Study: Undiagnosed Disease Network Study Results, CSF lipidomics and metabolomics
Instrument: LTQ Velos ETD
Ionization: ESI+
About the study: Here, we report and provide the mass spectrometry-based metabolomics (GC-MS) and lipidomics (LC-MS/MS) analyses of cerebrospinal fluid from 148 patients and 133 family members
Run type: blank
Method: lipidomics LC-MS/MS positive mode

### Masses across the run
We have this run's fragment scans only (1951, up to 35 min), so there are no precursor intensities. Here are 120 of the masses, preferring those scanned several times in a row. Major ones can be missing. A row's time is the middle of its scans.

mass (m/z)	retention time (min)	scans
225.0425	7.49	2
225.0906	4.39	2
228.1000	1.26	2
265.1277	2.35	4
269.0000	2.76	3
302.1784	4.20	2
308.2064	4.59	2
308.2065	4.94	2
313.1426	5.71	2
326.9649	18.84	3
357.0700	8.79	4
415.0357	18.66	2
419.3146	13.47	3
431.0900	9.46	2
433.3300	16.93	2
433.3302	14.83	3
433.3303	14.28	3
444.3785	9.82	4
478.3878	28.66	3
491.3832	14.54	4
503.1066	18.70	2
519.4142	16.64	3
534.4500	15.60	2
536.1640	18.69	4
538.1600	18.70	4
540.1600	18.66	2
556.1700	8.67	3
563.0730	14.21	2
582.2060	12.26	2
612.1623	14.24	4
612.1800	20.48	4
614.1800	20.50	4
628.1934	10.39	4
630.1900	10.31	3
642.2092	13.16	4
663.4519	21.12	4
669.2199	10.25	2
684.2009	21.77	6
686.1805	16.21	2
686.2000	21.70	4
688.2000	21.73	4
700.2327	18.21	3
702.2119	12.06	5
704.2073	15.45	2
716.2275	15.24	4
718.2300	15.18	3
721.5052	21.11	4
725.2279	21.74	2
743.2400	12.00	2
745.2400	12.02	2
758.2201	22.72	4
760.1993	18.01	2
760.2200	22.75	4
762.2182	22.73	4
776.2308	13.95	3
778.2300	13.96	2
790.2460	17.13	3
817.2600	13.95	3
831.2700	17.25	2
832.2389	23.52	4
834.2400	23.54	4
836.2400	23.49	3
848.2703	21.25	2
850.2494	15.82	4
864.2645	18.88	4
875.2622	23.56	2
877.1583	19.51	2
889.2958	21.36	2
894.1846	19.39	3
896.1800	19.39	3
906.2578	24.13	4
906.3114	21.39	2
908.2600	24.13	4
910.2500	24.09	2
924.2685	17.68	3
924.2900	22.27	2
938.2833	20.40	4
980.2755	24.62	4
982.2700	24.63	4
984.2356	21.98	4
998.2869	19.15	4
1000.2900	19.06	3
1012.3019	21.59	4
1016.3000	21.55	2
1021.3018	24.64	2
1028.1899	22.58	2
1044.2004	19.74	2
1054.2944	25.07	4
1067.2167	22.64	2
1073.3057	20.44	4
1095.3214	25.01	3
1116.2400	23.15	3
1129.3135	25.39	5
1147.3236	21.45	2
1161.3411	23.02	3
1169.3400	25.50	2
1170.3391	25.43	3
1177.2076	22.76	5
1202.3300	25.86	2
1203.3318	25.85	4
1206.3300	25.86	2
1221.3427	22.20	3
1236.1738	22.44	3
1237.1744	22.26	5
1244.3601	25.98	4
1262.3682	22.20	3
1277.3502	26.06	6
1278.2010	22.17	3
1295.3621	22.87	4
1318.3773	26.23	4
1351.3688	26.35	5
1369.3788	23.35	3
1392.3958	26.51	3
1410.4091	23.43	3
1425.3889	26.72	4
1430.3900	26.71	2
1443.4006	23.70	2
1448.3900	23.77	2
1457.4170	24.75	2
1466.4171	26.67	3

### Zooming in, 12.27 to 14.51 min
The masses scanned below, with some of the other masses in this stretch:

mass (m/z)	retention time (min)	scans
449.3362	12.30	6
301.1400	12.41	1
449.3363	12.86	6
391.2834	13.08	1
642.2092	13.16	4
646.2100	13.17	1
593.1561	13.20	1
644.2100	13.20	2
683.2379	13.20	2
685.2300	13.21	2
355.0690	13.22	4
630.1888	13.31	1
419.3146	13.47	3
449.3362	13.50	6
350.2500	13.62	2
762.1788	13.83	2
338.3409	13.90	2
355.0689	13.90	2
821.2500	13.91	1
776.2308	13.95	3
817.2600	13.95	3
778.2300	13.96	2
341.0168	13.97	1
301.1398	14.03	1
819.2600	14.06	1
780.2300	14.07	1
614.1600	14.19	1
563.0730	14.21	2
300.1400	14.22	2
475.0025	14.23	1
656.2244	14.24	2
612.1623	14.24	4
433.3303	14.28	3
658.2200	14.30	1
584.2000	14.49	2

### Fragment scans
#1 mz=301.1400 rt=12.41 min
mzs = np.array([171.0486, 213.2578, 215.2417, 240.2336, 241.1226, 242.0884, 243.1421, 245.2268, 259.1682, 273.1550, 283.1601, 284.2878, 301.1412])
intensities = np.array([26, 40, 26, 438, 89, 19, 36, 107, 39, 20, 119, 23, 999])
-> The ion is C16H22NaO4+. A better scan would help confirm this.

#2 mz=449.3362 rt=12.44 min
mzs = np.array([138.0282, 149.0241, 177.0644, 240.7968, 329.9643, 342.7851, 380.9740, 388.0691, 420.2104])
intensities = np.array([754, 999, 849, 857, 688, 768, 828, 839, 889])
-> Ion formula probably C26H45N2O4+. A better scan would help confirm this.

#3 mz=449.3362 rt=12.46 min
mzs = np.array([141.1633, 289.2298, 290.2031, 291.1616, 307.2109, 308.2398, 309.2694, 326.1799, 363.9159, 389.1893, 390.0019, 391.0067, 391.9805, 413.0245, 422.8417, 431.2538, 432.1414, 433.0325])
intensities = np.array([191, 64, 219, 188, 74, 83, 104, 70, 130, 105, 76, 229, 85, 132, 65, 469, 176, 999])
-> Ion formula probably C26H45N2O4+. A better scan would help confirm this. Much of the strong signal is not assigned to this ion.

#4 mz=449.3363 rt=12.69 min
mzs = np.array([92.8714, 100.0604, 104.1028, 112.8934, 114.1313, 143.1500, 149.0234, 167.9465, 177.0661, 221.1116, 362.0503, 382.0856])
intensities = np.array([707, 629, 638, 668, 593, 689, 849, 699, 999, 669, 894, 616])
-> Ion formula probably C26H45N2O4+. A better scan would help confirm this.

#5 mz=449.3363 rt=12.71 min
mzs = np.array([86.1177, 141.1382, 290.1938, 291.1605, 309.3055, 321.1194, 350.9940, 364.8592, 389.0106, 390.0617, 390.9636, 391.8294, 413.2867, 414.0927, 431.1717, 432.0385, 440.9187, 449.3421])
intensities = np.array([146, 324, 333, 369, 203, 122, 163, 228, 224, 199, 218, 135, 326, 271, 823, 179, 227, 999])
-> Ion formula probably C26H45N2O4+. A better scan would help confirm this. Much of the strong signal is not assigned to this ion.

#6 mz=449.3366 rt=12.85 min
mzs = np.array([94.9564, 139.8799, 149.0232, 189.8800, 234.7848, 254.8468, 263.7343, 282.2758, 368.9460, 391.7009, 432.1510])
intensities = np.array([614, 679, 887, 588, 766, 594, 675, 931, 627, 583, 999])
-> Ion formula probably C26H45N2O4+. A better scan would help confirm this.

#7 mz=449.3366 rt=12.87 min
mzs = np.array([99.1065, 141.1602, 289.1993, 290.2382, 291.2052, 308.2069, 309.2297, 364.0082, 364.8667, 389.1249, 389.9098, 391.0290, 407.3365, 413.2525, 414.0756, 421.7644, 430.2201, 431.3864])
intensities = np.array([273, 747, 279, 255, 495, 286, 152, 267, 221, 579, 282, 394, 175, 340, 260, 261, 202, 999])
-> Ion formula probably C26H45N2O4+. A better scan would help confirm this. Much of the strong signal is not assigned to this ion.

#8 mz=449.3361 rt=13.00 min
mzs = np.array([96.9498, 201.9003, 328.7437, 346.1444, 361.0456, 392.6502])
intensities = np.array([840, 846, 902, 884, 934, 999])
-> Ion formula probably C26H45N2O4+. A better scan would help confirm this.

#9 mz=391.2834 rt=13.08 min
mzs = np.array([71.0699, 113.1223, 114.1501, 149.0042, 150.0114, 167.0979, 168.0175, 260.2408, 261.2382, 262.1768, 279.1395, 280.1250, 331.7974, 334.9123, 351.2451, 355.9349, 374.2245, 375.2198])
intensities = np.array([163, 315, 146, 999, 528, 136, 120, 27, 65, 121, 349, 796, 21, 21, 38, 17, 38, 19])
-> Ion formula probably C24H39O4+. A better scan would help confirm this. Much of the strong signal is not assigned to this ion.

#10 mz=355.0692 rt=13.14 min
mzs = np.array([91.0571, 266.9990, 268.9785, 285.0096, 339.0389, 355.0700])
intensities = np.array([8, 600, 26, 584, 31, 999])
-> Likely siloxane background ion.

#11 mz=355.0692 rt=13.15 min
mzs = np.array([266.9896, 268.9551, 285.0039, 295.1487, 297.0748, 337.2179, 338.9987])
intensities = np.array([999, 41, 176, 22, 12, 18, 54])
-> Likely siloxane background ion. A better scan would help confirm this.

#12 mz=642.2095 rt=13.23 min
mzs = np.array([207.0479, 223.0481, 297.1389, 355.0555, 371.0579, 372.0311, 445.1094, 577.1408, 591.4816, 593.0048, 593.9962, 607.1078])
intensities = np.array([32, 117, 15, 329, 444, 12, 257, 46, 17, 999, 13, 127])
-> Likely siloxane background ion. A better scan would help confirm this.

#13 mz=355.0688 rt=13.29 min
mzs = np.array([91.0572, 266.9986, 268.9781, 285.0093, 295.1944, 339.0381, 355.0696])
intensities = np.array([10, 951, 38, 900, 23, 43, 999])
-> Likely siloxane background ion.

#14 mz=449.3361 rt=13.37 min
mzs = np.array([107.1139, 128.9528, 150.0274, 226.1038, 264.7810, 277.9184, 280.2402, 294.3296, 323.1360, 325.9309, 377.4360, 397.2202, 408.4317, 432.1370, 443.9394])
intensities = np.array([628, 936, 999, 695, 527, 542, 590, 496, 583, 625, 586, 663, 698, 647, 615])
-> Ion formula probably C26H45N2O4+. A better scan would help confirm this.

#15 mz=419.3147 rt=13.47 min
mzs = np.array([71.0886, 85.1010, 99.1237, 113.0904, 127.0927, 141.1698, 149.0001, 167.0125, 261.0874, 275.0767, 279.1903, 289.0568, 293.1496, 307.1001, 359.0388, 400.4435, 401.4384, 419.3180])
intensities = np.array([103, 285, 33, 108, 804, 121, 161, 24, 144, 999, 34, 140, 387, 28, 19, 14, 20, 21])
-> The ion is C26H43O4+. A better scan would help confirm this. Much of the strong signal is not assigned to this ion.

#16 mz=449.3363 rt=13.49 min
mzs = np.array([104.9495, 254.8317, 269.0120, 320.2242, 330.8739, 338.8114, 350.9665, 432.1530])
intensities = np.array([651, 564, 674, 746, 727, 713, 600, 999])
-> Ion formula probably C26H45N2O4+. A better scan would help confirm this.

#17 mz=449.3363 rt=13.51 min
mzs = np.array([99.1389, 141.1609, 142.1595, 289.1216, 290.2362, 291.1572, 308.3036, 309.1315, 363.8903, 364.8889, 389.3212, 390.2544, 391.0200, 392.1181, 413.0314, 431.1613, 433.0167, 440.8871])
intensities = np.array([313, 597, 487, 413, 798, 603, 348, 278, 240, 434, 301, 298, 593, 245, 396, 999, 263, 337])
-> Ion formula probably C26H45N2O4+. A better scan would help confirm this. Much of the strong signal is not assigned to this ion.

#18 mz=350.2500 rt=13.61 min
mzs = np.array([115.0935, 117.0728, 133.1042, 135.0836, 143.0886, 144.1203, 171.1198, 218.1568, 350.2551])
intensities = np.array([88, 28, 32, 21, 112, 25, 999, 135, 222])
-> Formula candidates: C21H36NOS+, score 0.82. If right, neutral C21H35NOS, [M+H]+. If C21H36NOS+: fragment formulas: 218.1568 C11H24NOS+, 171.1198 C10H19S+, 143.0886 C8H15S+. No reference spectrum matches.

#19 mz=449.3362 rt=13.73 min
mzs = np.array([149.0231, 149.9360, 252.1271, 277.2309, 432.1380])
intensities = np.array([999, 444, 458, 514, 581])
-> Ion formula probably C26H45N2O4+. A better scan would help confirm this.

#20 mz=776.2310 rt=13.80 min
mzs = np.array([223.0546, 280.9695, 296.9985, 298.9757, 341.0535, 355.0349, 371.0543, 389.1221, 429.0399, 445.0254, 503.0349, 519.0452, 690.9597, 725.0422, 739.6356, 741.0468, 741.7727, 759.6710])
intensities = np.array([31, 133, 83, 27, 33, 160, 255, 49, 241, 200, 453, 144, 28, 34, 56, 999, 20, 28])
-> Likely siloxane background ion. A better scan would help confirm this.

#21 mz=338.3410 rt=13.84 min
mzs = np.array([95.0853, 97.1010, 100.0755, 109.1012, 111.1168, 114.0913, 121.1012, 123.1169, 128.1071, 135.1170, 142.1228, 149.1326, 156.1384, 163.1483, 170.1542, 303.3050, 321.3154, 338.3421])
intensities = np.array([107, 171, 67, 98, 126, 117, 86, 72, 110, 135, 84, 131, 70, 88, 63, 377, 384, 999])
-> Tentatively the lipid FA 22:1 amide (C22H43NO, [M+H]+).
Annotated peaks: 95.0853 C7H11+; 97.1010 C7H13+; 100.0755 C5H10NO+; 109.1012 C8H13+; 111.1168 C8H15+; 114.0913 C6H12NO+; 121.1012 C9H13+; 123.1169 C9H15+; 128.1071 C7H14NO+; 135.1170 C10H15+; 142.1228 C8H16NO+; 149.1326 C11H17+; 156.1384 C9H18NO+; 163.1483 C12H19+; 170.1542 C10H20NO+; 303.3050 C22H39+; 321.3154 C22H41O+; 338.3421 C22H44NO+ (precursor)

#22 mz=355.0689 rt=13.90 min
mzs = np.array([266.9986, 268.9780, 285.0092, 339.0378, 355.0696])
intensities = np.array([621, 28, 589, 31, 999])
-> Likely siloxane background ion.

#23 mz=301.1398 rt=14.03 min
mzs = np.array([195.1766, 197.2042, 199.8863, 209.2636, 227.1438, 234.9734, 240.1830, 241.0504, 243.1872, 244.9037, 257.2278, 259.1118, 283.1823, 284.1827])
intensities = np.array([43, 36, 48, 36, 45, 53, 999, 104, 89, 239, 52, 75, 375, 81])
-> The ion is C16H22NaO4+. This ion alone may not settle the call.

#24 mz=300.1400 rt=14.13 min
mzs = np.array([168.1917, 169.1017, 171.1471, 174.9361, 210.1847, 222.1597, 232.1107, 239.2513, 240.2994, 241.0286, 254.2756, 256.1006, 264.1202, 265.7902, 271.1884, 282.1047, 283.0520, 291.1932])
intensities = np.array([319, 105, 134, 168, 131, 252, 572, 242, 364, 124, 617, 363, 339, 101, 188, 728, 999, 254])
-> Precursor loses 2 H2O to 264.1202. By mass alone: 169.1017 C13H13+. Formula: undetermined. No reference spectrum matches.

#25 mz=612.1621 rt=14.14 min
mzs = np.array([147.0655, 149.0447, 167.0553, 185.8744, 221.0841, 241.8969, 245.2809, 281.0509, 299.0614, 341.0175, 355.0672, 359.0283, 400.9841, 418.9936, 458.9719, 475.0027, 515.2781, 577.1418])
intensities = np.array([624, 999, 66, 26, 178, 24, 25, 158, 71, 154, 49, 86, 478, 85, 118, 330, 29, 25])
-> Likely siloxane background ion.

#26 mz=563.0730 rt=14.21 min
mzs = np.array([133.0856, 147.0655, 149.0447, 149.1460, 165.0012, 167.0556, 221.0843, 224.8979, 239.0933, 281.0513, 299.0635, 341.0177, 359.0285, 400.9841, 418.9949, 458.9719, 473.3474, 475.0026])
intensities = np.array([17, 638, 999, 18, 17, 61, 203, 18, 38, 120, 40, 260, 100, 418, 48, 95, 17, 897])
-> Likely siloxane background ion.

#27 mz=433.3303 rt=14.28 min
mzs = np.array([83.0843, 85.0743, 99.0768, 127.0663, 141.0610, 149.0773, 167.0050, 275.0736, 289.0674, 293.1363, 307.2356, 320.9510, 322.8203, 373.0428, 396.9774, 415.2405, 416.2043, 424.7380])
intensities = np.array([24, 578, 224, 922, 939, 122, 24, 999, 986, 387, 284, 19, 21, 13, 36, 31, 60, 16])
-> Ion formula probably C27H45O4+. A better scan would help confirm this. Much of the strong signal is not assigned to this ion.

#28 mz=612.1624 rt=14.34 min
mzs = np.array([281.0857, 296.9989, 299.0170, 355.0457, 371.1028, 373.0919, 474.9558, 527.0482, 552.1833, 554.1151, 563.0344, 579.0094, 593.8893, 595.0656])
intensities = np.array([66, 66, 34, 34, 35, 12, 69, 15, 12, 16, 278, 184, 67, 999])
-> Likely siloxane background ion. A better scan would help confirm this.

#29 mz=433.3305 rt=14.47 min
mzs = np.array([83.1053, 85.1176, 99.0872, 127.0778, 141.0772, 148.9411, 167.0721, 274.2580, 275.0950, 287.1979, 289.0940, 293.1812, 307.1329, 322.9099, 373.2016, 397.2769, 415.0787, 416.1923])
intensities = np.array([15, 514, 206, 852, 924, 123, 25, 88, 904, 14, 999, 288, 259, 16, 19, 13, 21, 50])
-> Ion formula probably C27H45O4+. A better scan would help confirm this. Much of the strong signal is not assigned to this ion.

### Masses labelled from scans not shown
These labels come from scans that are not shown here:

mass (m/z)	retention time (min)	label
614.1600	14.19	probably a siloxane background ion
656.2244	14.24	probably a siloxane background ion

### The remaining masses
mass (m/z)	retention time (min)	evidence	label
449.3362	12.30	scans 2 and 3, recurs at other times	tentatively C26H45N2O4+ (perhaps background, or a peak's tail)
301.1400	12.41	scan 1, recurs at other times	probably C16H22NaO4+ (perhaps background, or a peak's tail)
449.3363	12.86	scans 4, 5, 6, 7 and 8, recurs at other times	tentatively C26H45N2O4+ (perhaps background, or a peak's tail)
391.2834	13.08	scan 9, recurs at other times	tentatively C24H39O4+ (the spectrum may be mixed) (perhaps background, or a peak's tail)
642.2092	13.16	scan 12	probably a siloxane background ion
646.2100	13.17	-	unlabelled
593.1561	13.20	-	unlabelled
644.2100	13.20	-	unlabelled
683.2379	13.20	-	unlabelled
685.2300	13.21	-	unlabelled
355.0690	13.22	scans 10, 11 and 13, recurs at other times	probably a siloxane background ion (perhaps background, or a peak's tail)
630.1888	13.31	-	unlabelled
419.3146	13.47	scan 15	probably C26H43O4+ (the spectrum may be mixed)
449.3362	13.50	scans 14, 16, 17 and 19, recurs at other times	tentatively C26H45N2O4+ (perhaps background, or a peak's tail)
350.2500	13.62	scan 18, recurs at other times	unlabelled (perhaps background, or a peak's tail)
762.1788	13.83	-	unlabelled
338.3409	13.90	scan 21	tentatively FA 22:1 amide, C22H43NO [M+H]+, usually a lab contaminant
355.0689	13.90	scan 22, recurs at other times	probably a siloxane background ion (perhaps background, or a peak's tail)
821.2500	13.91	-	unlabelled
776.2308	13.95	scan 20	probably a siloxane background ion
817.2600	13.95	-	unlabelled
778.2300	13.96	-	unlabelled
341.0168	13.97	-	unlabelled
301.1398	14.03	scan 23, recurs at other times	probably C16H22NaO4+ (perhaps background, or a peak's tail)
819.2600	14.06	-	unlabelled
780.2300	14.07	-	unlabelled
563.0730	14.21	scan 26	probably a siloxane background ion
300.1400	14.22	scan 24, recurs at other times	unlabelled (perhaps background, or a peak's tail)
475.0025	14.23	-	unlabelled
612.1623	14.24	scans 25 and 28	probably a siloxane background ion
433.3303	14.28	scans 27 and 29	tentatively C27H45O4+ (the spectrum may be mixed)
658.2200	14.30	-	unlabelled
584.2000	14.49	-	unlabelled